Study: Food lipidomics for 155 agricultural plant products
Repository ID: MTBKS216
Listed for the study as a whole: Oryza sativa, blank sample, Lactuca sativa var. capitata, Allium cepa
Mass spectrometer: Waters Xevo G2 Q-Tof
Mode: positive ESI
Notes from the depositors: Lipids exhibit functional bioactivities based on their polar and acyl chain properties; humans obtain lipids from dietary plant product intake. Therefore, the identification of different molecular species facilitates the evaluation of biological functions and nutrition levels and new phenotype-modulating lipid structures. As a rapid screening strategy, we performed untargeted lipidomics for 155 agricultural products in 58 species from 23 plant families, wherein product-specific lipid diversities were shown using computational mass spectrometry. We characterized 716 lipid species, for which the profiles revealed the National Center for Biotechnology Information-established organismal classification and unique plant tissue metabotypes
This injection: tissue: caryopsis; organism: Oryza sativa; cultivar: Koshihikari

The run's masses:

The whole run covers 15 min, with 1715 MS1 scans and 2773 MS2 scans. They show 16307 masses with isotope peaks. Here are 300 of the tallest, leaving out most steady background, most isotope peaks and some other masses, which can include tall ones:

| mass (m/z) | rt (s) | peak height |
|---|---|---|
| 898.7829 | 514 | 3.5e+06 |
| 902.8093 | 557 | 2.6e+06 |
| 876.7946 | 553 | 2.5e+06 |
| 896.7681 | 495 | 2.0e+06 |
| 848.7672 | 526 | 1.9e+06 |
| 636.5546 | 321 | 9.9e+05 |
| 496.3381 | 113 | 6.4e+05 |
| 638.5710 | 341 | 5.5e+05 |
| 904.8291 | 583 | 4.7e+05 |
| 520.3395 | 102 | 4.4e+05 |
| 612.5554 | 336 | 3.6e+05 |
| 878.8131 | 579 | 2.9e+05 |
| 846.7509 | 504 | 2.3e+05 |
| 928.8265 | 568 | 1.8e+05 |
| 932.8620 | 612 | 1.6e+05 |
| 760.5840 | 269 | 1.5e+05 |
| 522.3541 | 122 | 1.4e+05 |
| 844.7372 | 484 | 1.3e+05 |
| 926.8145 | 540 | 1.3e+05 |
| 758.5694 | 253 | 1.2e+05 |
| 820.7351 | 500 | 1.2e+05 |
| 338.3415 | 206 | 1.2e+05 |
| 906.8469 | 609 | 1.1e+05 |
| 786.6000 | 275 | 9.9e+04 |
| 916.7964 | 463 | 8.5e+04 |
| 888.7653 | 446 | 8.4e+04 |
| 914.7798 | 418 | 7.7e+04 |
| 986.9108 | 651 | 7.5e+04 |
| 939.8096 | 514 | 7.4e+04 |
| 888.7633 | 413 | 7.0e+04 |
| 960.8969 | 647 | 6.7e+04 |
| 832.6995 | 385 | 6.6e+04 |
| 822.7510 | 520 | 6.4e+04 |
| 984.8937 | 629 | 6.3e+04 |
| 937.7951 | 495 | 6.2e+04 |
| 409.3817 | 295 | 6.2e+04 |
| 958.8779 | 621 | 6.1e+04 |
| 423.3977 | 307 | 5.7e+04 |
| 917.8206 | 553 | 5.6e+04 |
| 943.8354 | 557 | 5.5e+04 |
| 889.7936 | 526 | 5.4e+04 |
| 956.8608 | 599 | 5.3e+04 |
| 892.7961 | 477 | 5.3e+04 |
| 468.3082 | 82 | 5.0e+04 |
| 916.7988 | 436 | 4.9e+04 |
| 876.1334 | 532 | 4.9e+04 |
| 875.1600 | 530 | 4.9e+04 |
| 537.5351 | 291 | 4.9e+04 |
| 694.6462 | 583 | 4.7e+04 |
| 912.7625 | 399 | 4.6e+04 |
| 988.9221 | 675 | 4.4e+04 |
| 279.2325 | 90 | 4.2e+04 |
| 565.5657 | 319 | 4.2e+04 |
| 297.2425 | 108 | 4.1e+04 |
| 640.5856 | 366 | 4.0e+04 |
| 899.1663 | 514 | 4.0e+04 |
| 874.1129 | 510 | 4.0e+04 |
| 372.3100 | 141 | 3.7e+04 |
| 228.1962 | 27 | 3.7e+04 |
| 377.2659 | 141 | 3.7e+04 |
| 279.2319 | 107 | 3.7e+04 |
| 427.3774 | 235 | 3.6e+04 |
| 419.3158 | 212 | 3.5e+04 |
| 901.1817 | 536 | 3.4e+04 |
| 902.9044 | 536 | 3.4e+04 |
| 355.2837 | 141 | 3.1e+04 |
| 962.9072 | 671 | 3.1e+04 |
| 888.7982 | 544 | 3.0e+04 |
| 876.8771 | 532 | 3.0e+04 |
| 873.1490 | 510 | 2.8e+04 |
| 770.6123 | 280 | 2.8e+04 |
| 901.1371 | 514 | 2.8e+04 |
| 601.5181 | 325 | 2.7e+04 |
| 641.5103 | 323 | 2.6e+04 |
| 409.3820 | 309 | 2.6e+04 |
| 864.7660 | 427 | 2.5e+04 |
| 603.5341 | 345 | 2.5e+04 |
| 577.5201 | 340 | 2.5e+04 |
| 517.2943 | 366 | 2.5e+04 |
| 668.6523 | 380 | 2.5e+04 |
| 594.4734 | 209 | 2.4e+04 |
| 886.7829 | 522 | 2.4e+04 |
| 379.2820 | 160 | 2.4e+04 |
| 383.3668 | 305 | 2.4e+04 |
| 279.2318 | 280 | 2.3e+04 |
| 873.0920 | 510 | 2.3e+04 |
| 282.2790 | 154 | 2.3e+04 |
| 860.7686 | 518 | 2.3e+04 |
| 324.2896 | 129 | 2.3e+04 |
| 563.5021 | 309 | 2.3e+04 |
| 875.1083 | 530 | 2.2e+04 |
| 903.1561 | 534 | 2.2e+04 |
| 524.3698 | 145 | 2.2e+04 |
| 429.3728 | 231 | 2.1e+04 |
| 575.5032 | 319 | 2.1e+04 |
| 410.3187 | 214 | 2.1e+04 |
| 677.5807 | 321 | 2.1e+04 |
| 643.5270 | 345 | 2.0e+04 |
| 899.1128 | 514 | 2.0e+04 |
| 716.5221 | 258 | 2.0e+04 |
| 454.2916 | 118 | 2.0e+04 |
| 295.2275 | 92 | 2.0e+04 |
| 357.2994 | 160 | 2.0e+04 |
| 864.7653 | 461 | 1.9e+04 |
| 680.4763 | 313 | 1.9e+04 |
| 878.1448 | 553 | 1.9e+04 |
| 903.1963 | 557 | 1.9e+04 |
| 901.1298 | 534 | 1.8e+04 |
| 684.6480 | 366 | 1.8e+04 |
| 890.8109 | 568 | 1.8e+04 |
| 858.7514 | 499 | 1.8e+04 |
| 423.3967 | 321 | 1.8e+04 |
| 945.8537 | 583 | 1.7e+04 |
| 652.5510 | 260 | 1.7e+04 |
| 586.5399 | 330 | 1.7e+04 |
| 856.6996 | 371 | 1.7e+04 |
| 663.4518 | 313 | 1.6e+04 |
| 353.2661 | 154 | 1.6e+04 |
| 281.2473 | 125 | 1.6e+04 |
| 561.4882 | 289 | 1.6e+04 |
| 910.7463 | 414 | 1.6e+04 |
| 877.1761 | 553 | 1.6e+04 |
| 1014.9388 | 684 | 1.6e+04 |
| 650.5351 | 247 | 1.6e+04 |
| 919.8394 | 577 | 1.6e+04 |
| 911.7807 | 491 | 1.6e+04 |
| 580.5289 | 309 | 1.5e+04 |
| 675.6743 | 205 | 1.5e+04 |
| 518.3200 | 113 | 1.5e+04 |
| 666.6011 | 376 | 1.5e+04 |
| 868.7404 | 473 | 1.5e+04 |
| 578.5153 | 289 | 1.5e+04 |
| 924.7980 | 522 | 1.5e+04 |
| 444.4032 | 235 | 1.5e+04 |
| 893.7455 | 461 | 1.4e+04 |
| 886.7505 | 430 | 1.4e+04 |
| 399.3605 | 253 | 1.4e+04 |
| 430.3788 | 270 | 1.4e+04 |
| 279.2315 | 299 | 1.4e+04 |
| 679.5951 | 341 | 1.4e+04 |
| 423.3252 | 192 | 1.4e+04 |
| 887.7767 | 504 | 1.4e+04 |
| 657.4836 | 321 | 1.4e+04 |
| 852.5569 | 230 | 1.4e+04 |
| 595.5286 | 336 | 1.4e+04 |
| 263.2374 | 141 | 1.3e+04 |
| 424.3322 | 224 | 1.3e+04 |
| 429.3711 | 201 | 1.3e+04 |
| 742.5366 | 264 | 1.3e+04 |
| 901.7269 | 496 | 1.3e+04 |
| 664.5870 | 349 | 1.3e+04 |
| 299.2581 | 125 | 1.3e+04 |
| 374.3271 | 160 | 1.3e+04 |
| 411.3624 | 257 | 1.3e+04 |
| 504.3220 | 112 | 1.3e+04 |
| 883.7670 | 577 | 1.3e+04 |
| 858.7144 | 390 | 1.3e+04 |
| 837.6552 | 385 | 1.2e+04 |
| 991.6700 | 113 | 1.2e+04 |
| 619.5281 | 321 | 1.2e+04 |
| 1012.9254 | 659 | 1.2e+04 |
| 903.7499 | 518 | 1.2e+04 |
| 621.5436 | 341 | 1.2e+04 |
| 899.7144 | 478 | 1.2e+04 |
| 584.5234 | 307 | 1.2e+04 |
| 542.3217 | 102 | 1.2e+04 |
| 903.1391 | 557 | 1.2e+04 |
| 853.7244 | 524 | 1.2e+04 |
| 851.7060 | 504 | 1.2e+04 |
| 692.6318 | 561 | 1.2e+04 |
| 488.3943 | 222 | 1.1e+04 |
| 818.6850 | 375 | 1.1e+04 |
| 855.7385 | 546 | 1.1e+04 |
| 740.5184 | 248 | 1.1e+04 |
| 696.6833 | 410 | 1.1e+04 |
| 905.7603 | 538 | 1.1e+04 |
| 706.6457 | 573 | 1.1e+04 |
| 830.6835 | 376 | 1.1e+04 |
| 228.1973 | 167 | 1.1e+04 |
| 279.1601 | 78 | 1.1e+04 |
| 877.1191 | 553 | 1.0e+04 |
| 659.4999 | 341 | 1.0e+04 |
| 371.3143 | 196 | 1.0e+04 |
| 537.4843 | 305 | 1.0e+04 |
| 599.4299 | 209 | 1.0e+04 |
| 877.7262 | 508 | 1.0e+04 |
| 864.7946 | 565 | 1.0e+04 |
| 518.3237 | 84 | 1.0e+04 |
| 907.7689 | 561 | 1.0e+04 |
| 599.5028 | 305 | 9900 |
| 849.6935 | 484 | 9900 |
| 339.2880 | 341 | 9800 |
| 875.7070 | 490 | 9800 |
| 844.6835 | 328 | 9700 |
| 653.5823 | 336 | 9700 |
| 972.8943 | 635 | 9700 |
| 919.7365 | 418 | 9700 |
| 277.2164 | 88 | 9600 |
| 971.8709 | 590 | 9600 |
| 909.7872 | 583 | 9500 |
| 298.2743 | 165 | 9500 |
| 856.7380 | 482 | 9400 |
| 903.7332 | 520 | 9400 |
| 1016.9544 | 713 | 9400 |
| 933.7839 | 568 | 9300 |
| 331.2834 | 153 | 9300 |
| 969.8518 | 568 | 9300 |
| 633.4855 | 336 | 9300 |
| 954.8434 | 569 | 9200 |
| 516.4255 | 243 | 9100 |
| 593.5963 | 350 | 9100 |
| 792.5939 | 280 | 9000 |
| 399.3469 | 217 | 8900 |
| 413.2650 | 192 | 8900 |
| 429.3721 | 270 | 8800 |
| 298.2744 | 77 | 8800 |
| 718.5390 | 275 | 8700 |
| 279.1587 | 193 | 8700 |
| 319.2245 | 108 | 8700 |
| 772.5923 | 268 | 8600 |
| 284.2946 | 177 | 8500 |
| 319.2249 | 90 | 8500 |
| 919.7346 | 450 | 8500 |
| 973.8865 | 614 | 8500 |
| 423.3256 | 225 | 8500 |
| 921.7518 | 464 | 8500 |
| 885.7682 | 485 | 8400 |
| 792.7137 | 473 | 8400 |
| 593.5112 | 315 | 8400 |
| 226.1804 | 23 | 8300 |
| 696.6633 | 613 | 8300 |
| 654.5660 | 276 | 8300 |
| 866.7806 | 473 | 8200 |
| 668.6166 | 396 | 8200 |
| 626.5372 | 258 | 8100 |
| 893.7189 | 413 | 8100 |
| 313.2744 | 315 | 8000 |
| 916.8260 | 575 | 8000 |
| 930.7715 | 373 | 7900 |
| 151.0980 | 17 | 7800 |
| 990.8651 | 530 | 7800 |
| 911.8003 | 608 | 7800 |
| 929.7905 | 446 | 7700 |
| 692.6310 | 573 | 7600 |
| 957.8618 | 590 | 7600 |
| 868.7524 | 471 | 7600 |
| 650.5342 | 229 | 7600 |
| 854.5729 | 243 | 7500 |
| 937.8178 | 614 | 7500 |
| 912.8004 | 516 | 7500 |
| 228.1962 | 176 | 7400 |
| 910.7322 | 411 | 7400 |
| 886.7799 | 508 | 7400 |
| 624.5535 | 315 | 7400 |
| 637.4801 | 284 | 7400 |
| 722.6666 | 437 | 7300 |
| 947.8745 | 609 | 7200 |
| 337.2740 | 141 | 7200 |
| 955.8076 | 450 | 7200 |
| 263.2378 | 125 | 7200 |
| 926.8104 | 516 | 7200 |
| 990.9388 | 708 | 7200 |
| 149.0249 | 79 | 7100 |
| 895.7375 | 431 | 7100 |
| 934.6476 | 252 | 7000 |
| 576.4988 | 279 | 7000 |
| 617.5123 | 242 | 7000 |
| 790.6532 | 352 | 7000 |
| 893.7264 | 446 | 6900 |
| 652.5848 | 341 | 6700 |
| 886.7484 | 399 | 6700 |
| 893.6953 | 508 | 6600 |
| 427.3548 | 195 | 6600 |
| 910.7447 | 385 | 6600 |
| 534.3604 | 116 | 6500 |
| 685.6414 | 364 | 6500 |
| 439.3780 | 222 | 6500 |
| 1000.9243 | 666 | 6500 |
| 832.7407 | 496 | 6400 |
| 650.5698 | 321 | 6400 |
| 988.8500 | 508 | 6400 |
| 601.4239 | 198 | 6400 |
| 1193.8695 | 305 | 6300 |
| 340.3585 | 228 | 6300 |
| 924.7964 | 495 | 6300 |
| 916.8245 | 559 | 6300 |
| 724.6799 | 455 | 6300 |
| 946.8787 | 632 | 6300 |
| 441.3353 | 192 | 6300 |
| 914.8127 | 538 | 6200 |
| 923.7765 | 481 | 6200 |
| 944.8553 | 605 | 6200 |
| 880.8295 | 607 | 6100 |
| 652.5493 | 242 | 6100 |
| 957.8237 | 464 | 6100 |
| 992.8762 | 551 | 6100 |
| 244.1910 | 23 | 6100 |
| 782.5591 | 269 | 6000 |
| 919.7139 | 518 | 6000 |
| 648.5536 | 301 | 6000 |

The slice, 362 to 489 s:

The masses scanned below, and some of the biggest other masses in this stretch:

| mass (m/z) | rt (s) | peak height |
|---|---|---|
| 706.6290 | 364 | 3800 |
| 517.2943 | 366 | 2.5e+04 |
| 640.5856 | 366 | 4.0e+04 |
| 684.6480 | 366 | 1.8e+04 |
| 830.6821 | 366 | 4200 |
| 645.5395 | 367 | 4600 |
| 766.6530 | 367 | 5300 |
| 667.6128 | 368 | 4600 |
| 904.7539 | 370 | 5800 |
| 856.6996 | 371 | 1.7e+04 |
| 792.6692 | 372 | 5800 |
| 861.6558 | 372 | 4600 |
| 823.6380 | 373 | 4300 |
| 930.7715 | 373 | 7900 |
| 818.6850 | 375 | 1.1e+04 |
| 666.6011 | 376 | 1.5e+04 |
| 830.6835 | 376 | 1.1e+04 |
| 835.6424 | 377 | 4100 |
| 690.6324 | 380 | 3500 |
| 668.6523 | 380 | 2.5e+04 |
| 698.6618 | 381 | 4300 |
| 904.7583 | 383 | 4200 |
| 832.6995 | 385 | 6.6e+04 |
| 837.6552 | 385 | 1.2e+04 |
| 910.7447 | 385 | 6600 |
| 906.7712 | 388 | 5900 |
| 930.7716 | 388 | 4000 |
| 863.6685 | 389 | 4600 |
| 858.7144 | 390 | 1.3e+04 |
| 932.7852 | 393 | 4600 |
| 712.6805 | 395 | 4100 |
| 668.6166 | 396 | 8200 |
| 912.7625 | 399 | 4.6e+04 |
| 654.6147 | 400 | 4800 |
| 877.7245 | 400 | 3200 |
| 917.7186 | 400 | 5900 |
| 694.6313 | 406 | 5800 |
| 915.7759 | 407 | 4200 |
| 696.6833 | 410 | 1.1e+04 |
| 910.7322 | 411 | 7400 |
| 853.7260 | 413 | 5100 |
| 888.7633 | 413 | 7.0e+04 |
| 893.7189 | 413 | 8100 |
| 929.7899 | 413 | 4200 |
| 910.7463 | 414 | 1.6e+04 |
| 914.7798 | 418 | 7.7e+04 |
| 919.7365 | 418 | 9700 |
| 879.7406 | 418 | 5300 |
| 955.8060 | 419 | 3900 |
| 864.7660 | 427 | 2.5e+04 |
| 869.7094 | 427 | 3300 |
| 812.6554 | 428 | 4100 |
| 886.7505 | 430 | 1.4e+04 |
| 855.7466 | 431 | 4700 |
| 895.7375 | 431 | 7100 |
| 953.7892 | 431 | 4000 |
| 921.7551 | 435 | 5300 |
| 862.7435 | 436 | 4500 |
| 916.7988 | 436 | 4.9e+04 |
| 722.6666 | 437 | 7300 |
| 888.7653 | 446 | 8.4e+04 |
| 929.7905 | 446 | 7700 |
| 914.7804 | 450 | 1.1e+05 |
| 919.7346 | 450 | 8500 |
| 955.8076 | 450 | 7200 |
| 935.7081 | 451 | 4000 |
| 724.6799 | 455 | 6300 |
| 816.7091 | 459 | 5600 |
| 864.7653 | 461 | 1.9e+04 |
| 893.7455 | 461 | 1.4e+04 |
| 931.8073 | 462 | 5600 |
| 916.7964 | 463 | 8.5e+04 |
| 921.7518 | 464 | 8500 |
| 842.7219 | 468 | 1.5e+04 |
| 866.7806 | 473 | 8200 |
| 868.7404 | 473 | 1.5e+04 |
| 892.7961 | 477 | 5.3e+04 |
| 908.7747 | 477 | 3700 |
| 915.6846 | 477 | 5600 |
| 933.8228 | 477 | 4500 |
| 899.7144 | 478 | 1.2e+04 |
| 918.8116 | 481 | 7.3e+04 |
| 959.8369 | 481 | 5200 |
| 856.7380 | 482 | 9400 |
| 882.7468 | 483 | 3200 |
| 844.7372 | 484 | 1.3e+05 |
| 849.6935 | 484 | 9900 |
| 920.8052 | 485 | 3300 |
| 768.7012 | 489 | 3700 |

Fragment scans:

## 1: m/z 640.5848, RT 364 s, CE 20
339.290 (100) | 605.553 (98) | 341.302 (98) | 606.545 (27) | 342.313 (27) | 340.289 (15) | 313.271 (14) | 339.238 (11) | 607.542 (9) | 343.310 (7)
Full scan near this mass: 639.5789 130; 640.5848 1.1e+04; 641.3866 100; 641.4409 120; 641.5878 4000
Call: Ion formula C39H78NO5+; adduct and structure open. Class: Glycerolipids.
Peaks:
  606.545 = C38H72NO4+
  605.553 = C39H73O4+ loss of H2O + NH3
  339.290 = C21H39O3+

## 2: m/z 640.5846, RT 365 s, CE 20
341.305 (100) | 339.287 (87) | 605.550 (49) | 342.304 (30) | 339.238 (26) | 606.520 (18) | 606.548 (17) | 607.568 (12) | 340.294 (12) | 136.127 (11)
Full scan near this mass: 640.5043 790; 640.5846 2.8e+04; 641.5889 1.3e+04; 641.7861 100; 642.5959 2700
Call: Ion formula C39H78NO5+; adduct and structure open. Class: Glycerolipids.
Peaks:
  606.548 = C38H72NO4+
  605.550 = C39H73O4+ loss of H2O + NH3
  341.305 = C21H41O3+
  339.287 = C21H39O3+

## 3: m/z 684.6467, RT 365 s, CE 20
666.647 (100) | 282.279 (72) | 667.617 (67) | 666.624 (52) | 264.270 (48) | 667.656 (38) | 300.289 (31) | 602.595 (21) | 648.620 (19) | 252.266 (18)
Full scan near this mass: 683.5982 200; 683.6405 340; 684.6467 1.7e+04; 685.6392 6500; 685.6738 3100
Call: Ion formula C42H86NO5+; adduct and structure open.

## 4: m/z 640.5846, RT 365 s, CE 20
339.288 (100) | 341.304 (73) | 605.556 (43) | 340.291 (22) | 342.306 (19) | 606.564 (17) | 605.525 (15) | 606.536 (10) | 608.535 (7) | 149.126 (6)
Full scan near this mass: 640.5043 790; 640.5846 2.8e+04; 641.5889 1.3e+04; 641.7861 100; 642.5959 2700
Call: The fragments point to diacylglycerol: DG 18:0_18:1, C39H74O5, [M+NH4]+.
Peaks:
  341.304 = C21H41O3+
  339.288 = C21H39O3+

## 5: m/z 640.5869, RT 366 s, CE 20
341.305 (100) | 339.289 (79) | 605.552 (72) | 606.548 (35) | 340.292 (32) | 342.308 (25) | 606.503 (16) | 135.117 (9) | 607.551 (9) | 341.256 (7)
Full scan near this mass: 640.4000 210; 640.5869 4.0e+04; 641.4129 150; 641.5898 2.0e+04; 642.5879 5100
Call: Ion formula C39H78NO5+; adduct and structure open. Class: Glycerolipids.
Peaks:
  606.548 = C38H72NO4+
  605.552 = C39H73O4+ loss of H2O + NH3
  341.305 = C21H41O3+
  339.289 = C21H39O3+
  135.117 = C10H15+

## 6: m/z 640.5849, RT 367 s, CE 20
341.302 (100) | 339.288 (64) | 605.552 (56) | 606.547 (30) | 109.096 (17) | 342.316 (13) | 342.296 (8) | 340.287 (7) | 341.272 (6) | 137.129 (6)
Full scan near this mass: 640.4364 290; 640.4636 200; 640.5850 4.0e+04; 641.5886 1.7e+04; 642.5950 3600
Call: Ion formula C39H78NO5+; adduct and structure open.
Peaks:
  606.547 = C38H72NO4+
  605.552 = C39H73O4+ loss of H2O + NH3
  342.316 = C24H40N+
  341.302 = C21H41O3+
  340.287 = C20H38NO3+
  339.288 = C21H39O3+

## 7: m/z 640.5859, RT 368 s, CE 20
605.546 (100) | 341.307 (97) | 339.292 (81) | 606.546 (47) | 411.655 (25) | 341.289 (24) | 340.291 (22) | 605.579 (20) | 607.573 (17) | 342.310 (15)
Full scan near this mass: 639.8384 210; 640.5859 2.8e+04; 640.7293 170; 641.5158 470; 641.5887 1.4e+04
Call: Ion formula C39H78NO5+; adduct and structure open. Class: Glycerolipids.
Peaks:
  606.546 = C38H72NO4+
  605.546 = C39H73O4+ loss of H2O + NH3
  341.307 = C21H41O3+

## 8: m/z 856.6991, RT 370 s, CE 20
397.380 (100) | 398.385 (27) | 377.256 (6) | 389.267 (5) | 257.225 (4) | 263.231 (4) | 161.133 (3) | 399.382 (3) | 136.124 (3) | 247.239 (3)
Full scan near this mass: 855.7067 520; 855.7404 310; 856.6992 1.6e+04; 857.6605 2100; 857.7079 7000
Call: Likely formula C53H90O7 ([M+NH4]+, ion C53H94NO7+).
Peaks:
  397.380 = C29H49+
  389.267 = C24H37O4+

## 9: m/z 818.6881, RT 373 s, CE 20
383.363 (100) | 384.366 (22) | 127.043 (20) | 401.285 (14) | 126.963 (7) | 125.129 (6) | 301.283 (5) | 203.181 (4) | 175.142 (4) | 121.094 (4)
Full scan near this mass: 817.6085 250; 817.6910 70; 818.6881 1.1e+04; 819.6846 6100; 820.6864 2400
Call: Tentative composition C50H92NO7+. Much of the strong signal is not assigned to this ion.

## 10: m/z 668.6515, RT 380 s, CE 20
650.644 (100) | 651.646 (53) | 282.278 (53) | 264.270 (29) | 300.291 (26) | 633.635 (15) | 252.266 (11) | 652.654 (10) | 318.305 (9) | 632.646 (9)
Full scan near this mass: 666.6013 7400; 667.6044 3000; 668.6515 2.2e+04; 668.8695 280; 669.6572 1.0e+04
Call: Probably Cer 42:0;O3, C42H85NO4, as [M+H]+.
Peaks:
  650.644 = C42H84NO3+ loss of H2O
  300.291 = C18H38NO2+
  282.278 = C18H36NO+
  264.270 = C18H34N+

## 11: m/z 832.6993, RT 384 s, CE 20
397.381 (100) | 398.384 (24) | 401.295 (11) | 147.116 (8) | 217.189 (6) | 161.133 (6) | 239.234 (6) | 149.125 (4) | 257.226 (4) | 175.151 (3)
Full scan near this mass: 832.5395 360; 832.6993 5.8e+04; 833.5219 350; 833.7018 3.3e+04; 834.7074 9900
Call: C51H90O7, seen as [M+NH4]+. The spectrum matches Sitoindoside I, CCCCCCCCCCCCCCCC(=O)OCC1OC(OC2CCC3(C)C(=CCC4C3CCC3(C)C(C(C)CCC(CC)C(C)C)CCC43)C2)C(O)C(O)C1O (MSI level 2). The spectrum does not place double bonds or branches. Compound class: Steroids and steroid derivatives.
Peaks:
  397.381 = C29H49+
  257.226 = C19H29+
  161.133 = C12H17+
  147.116 = C11H15+

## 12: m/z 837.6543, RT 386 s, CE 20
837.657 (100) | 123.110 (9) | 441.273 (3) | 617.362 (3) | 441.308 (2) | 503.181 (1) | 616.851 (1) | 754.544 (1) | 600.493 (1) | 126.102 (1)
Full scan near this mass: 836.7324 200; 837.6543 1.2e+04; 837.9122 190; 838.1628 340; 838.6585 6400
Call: Elutes with scan 11, and together they fit one molecule, C51H90O7, as [M+NH4]+ there and [M+Na]+ here. So this ion is probably C51H90NaO7+.

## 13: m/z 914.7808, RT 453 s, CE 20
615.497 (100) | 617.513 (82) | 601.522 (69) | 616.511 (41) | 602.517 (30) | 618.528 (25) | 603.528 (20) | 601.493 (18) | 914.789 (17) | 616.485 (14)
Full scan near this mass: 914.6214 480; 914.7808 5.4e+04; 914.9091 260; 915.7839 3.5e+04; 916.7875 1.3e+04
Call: Tentative composition C57H104NO7+.
Peaks:
  914.789 = C57H104NO7+ precursor
  618.528 = C35H72NO7+
  617.513 = C39H69O5+
  616.511 = C35H70NO7+
  615.497 = C39H67O5+
  602.517 = C38H68NO4+
  601.522 = C39H69O4+

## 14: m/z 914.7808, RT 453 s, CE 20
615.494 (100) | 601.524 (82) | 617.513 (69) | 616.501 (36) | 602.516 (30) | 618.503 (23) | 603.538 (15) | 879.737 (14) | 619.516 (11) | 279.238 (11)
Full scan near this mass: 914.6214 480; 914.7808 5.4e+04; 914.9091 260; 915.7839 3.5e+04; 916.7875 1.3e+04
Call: Tentative composition C57H104NO7+. Class: Glycerolipids.
Peaks:
  879.737 = C57H99O6+ loss of H2O + NH3
  617.513 = C39H69O5+
  615.494 = C39H67O5+
  603.538 = C39H71O4+
  602.516 = C38H68NO4+
  601.524 = C39H69O4+

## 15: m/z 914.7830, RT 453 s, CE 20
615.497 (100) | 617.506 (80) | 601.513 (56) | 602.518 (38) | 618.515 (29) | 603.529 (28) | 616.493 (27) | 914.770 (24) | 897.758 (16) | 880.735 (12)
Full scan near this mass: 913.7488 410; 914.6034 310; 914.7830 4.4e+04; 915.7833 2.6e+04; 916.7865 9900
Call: Ion formula C57H104NO7+; adduct and structure open. Class: Glycerolipids.
Peaks:
  897.758 = C57H101O7+ loss of NH3
  880.735 = C56H98NO6+
  616.493 = C38H66NO5+
  615.497 = C39H67O5+
  602.518 = C38H68NO4+

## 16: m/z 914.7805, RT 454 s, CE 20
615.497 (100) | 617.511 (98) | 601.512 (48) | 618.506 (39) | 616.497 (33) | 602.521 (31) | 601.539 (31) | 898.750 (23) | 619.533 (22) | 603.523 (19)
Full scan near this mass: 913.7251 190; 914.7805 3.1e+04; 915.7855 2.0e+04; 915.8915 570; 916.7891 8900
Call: Tentative composition C57H104NO7+.
Peaks:
  898.750 = C56H100NO7+ loss of CH4
  619.533 = C39H71O5+
  618.506 = C38H68NO5+
  617.511 = C39H69O5+
  616.497 = C38H66NO5+
  615.497 = C39H67O5+
  601.539 = C36H73O6+

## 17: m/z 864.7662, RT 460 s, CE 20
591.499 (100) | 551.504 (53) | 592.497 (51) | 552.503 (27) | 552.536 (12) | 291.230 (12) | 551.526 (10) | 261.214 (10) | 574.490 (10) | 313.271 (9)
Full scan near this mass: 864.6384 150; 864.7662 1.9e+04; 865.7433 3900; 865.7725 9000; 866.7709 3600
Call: Ion formula C53H102NO7+; adduct and structure open. Class: Glycerolipids.
Peaks:
  592.497 = C36H66NO5+
  591.499 = C37H67O5+
  552.536 = C35H70NO3+
  552.503 = C34H66NO4+
  551.504 = C35H67O4+
  291.230 = C19H31O2+

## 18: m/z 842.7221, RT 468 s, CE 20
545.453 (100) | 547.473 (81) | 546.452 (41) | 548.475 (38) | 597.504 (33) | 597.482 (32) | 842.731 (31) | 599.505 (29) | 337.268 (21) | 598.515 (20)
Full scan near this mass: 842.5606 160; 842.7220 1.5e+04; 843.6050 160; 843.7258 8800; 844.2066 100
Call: Ion formula C53H96NO6+; adduct and structure open. Class: Glycerolipids.
Peaks:
  842.731 = C53H96NO6+ precursor
  599.505 = C39H67O4+
  597.504 = C36H69O6+
  547.473 = C35H63O4+
  546.452 = C34H60NO4+
  545.453 = C35H61O4+

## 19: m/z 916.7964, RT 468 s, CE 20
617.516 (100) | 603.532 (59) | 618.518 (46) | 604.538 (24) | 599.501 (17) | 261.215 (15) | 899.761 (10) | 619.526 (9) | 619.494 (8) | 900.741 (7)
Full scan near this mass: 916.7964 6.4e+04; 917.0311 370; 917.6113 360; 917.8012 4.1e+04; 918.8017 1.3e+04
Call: Tentative composition C57H106NO7+.
Peaks:
  619.526 = C39H71O5+
  619.494 = C38H67O6+
  617.516 = C39H69O5+
  603.532 = C39H71O4+
  599.501 = C39H67O4+

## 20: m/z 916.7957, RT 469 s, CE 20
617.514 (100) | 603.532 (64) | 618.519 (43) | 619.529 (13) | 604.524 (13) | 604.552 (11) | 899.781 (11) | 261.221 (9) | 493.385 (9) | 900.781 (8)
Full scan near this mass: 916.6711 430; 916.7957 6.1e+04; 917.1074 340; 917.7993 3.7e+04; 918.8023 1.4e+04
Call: Tentative composition C57H106NO7+.
Peaks:
  619.529 = C39H71O5+
  617.514 = C39H69O5+
  604.552 = C35H74NO6+
  603.532 = C39H71O4+
  261.221 = C18H29O+

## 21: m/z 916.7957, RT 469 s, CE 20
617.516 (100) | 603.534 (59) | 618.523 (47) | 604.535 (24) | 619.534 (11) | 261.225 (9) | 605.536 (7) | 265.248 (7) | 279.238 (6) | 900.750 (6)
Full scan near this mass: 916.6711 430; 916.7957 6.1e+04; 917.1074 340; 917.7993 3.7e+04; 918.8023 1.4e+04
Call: Tentative composition C57H106NO7+.
Peaks:
  619.534 = C39H71O5+
  617.516 = C39H69O5+
  603.534 = C39H71O4+

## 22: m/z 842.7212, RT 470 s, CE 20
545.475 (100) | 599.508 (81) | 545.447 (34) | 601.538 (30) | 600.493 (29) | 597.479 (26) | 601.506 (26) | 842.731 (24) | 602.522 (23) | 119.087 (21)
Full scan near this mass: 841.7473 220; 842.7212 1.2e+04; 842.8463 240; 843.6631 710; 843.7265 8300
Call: Ion formula C53H96NO6+; adduct and structure open. Class: Glycerolipids.
Peaks:
  842.731 = C53H96NO6+ precursor
  601.538 = C36H73O6+
  599.508 = C39H67O4+
  545.475 = C32H65O6+

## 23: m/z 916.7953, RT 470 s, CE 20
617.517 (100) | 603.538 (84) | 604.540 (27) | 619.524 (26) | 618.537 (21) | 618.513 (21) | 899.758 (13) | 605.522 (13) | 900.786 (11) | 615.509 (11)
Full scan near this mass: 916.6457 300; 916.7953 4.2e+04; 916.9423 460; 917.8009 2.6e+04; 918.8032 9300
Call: Ion formula C57H106NO7+; adduct and structure open. Class: Glycerolipids.
Peaks:
  618.513 = C38H68NO5+
  617.517 = C39H69O5+
  603.538 = C39H71O4+

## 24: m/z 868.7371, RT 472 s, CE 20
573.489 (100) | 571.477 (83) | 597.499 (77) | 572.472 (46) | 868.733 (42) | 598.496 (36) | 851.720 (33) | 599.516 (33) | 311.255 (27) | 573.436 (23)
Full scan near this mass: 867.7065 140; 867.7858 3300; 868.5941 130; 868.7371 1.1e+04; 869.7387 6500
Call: Ion formula C55H98NO6+; adduct and structure open. Class: Glycerolipids.
Peaks:
  868.733 = C55H98NO6+ precursor
  573.489 = C37H65O4+
  572.472 = C36H62NO4+

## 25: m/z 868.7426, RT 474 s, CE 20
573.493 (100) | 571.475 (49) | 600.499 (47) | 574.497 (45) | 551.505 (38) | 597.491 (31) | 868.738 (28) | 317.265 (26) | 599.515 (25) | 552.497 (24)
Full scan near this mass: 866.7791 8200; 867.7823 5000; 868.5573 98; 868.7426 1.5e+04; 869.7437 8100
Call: Tentative composition C55H98NO6+. Class: Glycerolipids.
Peaks:
  868.738 = C55H98NO6+ precursor
  600.499 = C38H66NO4+
  597.491 = C39H65O4+
  571.475 = C37H63O4+
  552.497 = C34H66NO4+
  551.505 = C35H67O4+

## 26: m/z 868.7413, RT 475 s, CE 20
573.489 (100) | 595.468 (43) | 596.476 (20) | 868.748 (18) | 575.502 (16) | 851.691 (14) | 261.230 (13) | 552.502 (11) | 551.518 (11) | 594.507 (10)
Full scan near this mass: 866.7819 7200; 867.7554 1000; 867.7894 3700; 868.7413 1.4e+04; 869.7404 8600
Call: Likely formula C55H94O6 ([M+NH4]+, ion C55H98NO6+). Class: Glycerolipids.
Peaks:
  868.748 = C55H98NO6+ precursor
  595.468 = C39H63O4+
  594.507 = C36H68NO5+
  575.502 = C37H67O4+
  573.489 = C37H65O4+
  552.502 = C34H66NO4+
  551.518 = C39H67O+

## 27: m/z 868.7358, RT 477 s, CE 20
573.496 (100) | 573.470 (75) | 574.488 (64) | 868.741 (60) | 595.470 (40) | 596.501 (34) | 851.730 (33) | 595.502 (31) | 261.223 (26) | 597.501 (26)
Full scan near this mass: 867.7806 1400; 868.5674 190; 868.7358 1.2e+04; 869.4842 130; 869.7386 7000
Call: Ion formula C55H98NO6+; adduct and structure open.
Peaks:
  868.741 = C55H98NO6+ precursor
  595.470 = C39H63O4+
  574.488 = C36H64NO4+
  261.223 = C18H29O+

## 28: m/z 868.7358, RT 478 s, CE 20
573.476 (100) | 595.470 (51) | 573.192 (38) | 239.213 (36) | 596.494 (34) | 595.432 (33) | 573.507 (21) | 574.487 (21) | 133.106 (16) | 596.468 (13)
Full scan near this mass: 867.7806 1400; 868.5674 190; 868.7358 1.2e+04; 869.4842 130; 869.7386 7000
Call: Ion formula C55H98NO6+; adduct and structure open.
Peaks:
  596.468 = C38H62NO4+
  595.470 = C39H63O4+
  574.487 = C36H64NO4+
  573.507 = C34H69O6+

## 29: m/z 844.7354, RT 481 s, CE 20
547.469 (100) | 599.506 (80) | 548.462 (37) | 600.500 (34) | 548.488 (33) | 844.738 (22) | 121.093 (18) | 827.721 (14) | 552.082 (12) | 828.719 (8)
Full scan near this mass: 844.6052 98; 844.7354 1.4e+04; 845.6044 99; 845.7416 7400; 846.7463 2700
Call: Ion formula C53H98NO6+; adduct and structure open. Class: Glycerolipids.
Peaks:
  844.738 = C53H98NO6+ precursor
  600.500 = C38H66NO4+
  599.506 = C39H67O4+
  548.488 = C31H66NO6+
  547.469 = C35H63O4+

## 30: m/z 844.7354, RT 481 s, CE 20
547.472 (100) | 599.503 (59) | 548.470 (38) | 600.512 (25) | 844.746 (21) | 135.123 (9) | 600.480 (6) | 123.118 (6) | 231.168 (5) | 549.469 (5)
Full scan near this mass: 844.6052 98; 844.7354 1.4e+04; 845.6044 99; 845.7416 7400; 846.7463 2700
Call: Ion formula C53H98NO6+; adduct and structure open. Class: Glycerolipids.
Peaks:
  844.746 = C53H98NO6+ precursor
  599.503 = C39H67O4+
  548.470 = C34H62NO4+
  547.472 = C35H63O4+
  123.118 = C9H15+

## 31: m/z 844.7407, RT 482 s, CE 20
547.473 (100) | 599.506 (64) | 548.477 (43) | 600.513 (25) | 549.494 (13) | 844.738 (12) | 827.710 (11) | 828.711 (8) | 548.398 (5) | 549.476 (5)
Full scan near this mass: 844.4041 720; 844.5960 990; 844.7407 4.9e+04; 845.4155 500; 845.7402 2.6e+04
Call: Lipid: TG 50:4 (C53H94O6, [M+NH4]+). Sum composition; the individual chains are not resolved.
Peaks:
  844.738 = C53H98NO6+ precursor
  828.711 = C52H94NO6+ loss of CH4
  827.710 = C53H95O6+ loss of NH3
  599.506 = C39H67O4+
  548.398 = C32H54NO6+
  547.473 = C35H63O4+

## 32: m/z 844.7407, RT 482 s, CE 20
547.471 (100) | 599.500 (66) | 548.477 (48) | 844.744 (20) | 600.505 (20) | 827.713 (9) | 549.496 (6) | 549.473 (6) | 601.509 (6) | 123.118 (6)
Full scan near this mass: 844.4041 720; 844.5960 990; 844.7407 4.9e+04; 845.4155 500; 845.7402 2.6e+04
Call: Lipid: TG 50:4 (C53H94O6, [M+NH4]+).
Peaks:
  844.744 = C53H98NO6+ precursor
  827.713 = C53H95O6+ loss of NH3
  599.500 = C39H67O4+
  547.471 = C35H63O4+
  123.118 = C9H15+

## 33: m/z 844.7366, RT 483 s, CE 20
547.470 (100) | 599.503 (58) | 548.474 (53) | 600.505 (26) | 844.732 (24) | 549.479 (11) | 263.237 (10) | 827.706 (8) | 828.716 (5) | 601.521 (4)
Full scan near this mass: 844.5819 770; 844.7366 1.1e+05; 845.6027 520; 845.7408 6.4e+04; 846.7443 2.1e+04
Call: [M+NH4]+ of TG 50:4, C53H94O6 (rule-based lipid annotation).
Peaks:
  844.732 = C53H98NO6+ precursor
  827.706 = C53H95O6+ loss of NH3
  601.521 = C39H69O4+
  599.503 = C39H67O4+
  547.470 = C35H63O4+
  263.237 = C18H31O+

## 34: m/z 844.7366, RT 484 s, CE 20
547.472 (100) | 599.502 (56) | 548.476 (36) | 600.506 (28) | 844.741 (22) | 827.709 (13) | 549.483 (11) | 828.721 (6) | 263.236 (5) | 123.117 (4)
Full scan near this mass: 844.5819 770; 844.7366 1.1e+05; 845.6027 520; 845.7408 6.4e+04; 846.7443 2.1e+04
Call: [M+NH4]+ of TG 50:4, C53H94O6 (rule-based lipid annotation).
Peaks:
  844.741 = C53H98NO6+ precursor
  827.709 = C53H95O6+ loss of NH3
  599.502 = C39H67O4+
  547.472 = C35H63O4+
  263.236 = C18H31O+
  123.117 = C9H15+

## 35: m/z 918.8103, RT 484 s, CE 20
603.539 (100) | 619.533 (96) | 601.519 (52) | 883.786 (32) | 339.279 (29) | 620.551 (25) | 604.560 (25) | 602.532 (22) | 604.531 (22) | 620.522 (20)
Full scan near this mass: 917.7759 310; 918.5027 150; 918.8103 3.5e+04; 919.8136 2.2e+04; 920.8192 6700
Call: Ion formula C57H108NO7+; adduct and structure open. Class: Glycerolipids.
Peaks:
  620.551 = C35H74NO7+
  620.522 = C38H70NO5+
  619.533 = C39H71O5+
  604.531 = C38H70NO4+
  603.539 = C39H71O4+
  602.532 = C35H72NO6+
  601.519 = C39H69O4+

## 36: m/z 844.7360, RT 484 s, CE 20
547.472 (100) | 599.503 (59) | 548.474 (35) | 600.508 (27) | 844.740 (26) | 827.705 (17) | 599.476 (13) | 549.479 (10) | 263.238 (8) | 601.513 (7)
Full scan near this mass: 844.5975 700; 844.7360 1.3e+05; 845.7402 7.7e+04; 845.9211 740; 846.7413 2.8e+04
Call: Lipid: TG 50:4 (C53H94O6, [M+NH4]+).
Peaks:
  844.740 = C53H98NO6+ precursor
  599.503 = C39H67O4+
  547.472 = C35H63O4+
  263.238 = C18H31O+

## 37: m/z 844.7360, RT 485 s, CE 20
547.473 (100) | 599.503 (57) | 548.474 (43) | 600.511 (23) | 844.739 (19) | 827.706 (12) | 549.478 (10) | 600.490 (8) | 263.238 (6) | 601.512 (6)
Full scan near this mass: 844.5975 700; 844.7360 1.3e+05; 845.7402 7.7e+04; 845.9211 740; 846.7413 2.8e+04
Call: triacylglycerol; TG 50:4; C53H94O6; [M+NH4]+.
Peaks:
  844.739 = C53H98NO6+ precursor
  827.706 = C53H95O6+ loss of NH3
  599.503 = C39H67O4+
  547.473 = C35H63O4+
  263.238 = C18H31O+

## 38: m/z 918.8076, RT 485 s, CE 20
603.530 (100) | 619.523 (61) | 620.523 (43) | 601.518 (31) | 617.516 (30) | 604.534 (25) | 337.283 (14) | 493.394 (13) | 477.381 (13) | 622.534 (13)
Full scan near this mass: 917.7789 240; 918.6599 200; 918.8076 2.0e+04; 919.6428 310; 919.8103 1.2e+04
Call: Ion formula C57H108NO7+; adduct and structure open. Class: Glycerolipids.
Peaks:
  620.523 = C38H70NO5+
  617.516 = C39H69O5+
  603.530 = C39H71O4+
  601.518 = C39H69O4+
  477.381 = C26H53O7+

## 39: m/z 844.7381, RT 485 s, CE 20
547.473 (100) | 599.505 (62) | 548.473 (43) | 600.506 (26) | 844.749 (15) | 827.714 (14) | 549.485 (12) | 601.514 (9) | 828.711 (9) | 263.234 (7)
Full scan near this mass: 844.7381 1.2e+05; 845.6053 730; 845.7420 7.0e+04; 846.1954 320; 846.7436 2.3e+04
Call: triacylglycerol; TG 50:4; C53H94O6; [M+NH4]+.
Peaks:
  844.749 = C53H98NO6+ precursor
  828.711 = C52H94NO6+ loss of CH4
  827.714 = C53H95O6+ loss of NH3
  599.505 = C39H67O4+
  549.485 = C35H65O4+
  547.473 = C35H63O4+

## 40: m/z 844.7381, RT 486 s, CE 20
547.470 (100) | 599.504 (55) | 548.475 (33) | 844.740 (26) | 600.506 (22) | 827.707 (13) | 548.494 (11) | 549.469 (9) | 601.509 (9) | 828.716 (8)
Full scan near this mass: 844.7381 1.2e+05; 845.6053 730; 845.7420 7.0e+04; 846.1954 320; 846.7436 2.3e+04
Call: Level 3: TG 50:4 | C53H94O6 | [M+NH4]+.
Peaks:
  844.740 = C53H98NO6+ precursor
  827.707 = C53H95O6+ loss of NH3
  599.504 = C39H67O4+
  547.470 = C35H63O4+

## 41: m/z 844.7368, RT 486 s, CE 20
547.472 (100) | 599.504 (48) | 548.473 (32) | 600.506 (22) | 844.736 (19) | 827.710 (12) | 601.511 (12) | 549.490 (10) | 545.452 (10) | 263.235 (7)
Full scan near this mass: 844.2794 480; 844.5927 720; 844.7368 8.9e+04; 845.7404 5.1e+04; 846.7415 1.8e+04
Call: triacylglycerol; TG 50:4; C53H94O6; [M+NH4]+.
Peaks:
  844.736 = C53H98NO6+ precursor
  827.710 = C53H95O6+ loss of NH3
  599.504 = C39H67O4+
  549.490 = C35H65O4+
  547.472 = C35H63O4+
  545.452 = C35H61O4+
  263.235 = C18H31O+

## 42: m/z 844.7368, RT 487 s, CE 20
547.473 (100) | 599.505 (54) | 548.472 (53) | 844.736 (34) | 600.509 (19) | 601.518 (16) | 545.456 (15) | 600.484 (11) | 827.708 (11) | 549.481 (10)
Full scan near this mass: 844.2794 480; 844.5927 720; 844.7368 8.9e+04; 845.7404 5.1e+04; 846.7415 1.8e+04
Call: Ion formula C53H98NO6+; adduct and structure open. Class: Glycerolipids.
Peaks:
  844.736 = C53H98NO6+ precursor
  827.708 = C53H95O6+ loss of NH3
  601.518 = C39H69O4+
  599.505 = C39H67O4+
  548.472 = C34H62NO4+
  547.473 = C35H63O4+
  545.456 = C35H61O4+

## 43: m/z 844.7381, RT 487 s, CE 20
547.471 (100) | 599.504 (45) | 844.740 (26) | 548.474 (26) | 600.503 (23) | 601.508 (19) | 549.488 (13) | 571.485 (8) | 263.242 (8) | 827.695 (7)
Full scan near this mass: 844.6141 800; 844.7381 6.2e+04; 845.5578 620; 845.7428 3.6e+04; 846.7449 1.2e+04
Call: Ion formula C53H98NO6+; adduct and structure open. Class: Glycerolipids.
Peaks:
  844.740 = C53H98NO6+ precursor
  600.503 = C38H66NO4+
  599.504 = C39H67O4+
  549.488 = C35H65O4+
  547.471 = C35H63O4+

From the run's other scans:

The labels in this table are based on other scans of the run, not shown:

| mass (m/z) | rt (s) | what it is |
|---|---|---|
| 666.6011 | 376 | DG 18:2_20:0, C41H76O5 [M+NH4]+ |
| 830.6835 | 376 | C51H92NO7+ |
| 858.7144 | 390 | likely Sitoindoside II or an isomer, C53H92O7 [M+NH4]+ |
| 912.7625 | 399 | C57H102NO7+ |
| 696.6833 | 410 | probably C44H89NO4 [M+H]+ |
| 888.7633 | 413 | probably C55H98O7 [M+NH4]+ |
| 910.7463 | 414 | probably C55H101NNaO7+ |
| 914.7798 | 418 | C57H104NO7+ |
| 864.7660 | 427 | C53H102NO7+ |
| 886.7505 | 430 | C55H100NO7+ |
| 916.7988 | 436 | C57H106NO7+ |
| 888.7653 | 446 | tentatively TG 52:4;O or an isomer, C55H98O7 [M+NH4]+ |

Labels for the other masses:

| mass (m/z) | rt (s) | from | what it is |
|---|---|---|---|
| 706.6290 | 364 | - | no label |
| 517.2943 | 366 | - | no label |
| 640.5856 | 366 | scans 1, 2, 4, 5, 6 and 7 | DG 18:0_18:1, C39H74O5 [M+NH4]+ |
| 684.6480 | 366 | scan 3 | probably C42H86NO5+ |
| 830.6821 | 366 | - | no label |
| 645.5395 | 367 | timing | probably [M+Na]+ of the molecule that gives 640.5856 (DG 18:0_18:1) |
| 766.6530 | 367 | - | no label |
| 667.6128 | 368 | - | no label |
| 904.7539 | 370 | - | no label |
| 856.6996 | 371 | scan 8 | probably C53H90O7 [M+NH4]+ |
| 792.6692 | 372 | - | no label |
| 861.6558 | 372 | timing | probably [M+Na]+ of the molecule that gives 856.6996 (C53H90O7) |
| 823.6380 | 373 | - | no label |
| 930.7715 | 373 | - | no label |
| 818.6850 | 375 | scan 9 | tentatively C50H92NO7+ (the spectrum may be mixed) |
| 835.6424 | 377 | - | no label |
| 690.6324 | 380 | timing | probably [M+Na]+ of the molecule that gives 668.6523 (likely Cer 42:0;O3) |
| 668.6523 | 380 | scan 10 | likely Cer 42:0;O3, C42H85NO4 [M+H]+ |
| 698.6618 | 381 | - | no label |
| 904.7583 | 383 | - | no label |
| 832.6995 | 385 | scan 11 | putatively Sitoindoside I or an isomer, C51H90O7 [M+NH4]+ |
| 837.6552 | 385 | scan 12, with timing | probably [M+Na]+ of the molecule that gives 832.6995 (putatively Sitoindoside I or an isomer) |
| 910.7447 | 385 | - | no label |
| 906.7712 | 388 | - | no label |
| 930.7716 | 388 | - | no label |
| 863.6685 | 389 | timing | probably [M+Na]+ of the molecule that gives 858.7144 (likely Sitoindoside II or an isomer) |
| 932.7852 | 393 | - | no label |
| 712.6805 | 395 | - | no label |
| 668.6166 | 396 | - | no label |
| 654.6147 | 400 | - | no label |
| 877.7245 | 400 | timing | probably [M+H-H2O]+ of the molecule that gives 912.7625 (C57H98O7) |
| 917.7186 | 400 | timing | probably [M+Na]+ of the molecule that gives 912.7625 (C57H98O7) |
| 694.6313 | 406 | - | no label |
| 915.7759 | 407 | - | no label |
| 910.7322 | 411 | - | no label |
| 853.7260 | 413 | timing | probably [M+H-H2O]+ of the molecule that gives 888.7633 (C55H98O7) |
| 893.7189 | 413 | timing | probably [M+Na]+ of the molecule that gives 888.7633 (C55H98O7) |
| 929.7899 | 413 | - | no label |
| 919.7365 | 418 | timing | probably [M+Na]+ of the molecule that gives 914.7798 (C57H100O7) |
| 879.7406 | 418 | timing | probably [M+H-H2O]+ of the molecule that gives 914.7798 (C57H100O7) |
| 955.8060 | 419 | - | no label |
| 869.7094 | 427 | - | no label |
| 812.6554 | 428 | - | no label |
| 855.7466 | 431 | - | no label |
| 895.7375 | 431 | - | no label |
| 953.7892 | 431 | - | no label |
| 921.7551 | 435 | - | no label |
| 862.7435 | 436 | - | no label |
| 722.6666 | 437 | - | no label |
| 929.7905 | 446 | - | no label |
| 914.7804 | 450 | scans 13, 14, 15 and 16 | tentatively C57H104NO7+, which with 919.7346 and 935.7081 fits [M+NH4]+ of C57H100O7 |
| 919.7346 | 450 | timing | probably [M+Na]+ of the molecule that gives 914.7804 (tentatively C57H100O7) |
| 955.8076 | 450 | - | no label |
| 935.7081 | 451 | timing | probably [M+K]+ of the molecule that gives 914.7804 (tentatively C57H100O7) |
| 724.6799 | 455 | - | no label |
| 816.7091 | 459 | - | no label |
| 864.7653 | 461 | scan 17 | C53H102NO7+ |
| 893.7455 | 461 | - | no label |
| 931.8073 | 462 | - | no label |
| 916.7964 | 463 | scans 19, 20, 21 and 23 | tentatively C57H106NO7+ |
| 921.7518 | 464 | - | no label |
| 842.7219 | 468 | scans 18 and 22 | C53H96NO6+ |
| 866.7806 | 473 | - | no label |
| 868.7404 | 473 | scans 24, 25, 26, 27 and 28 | probably C55H94O6 [M+NH4]+ |
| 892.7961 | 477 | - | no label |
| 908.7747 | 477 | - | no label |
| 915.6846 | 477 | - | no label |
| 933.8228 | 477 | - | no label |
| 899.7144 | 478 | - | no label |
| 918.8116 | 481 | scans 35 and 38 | C57H108NO7+ |
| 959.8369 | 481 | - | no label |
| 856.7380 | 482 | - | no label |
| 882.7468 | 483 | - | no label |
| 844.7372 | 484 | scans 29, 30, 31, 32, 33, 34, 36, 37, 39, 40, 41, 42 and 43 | TG 50:4, C53H94O6 [M+NH4]+ |
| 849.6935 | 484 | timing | probably [M+Na]+ of the molecule that gives 844.7372 (TG 50:4) |
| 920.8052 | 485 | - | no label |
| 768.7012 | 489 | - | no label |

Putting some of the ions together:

- At 366 s, 2 masses probably come from one molecule, DG 18:0_18:1 (C39H74O5): 640.5856 [M+NH4]+ and 645.5395 [M+Na]+.
- At 371 s, 2 masses probably come from one molecule, C53H90O7: 856.6996 [M+NH4]+ and 861.6558 [M+Na]+.
- At 380 s, 2 masses probably come from one molecule, likely Cer 42:0;O3 (C42H85NO4): 668.6523 [M+H]+ and 690.6324 [M+Na]+.
- At 385 s, 2 masses probably come from one molecule, putatively Sitoindoside I or an isomer (C51H90O7): 832.6995 [M+NH4]+ and 837.6552 [M+Na]+.
- At 390 s, 2 masses probably come from one molecule, likely Sitoindoside II or an isomer (C53H92O7): 858.7144 [M+NH4]+ and 863.6685 [M+Na]+.
- At 399 s, 3 masses probably come from one molecule, C57H98O7: 912.7625 [M+NH4]+, 917.7186 [M+Na]+ and 877.7245 [M+H-H2O]+.
- At 413 s, 3 masses probably come from one molecule, C55H98O7: 888.7633 [M+NH4]+, 893.7189 [M+Na]+ and 853.7260 [M+H-H2O]+.
- At 418 s, 3 masses probably come from one molecule, C57H100O7: 914.7798 [M+NH4]+, 919.7365 [M+Na]+ and 879.7406 [M+H-H2O]+.
- At 450 s, 3 masses probably come from one molecule, C57H100O7: 914.7804 [M+NH4]+, 919.7346 [M+Na]+ and 935.7081 [M+K]+.
- At 484 s, 2 masses probably come from one molecule, TG 50:4 (C53H94O6): 844.7372 [M+NH4]+ and 849.6935 [M+Na]+.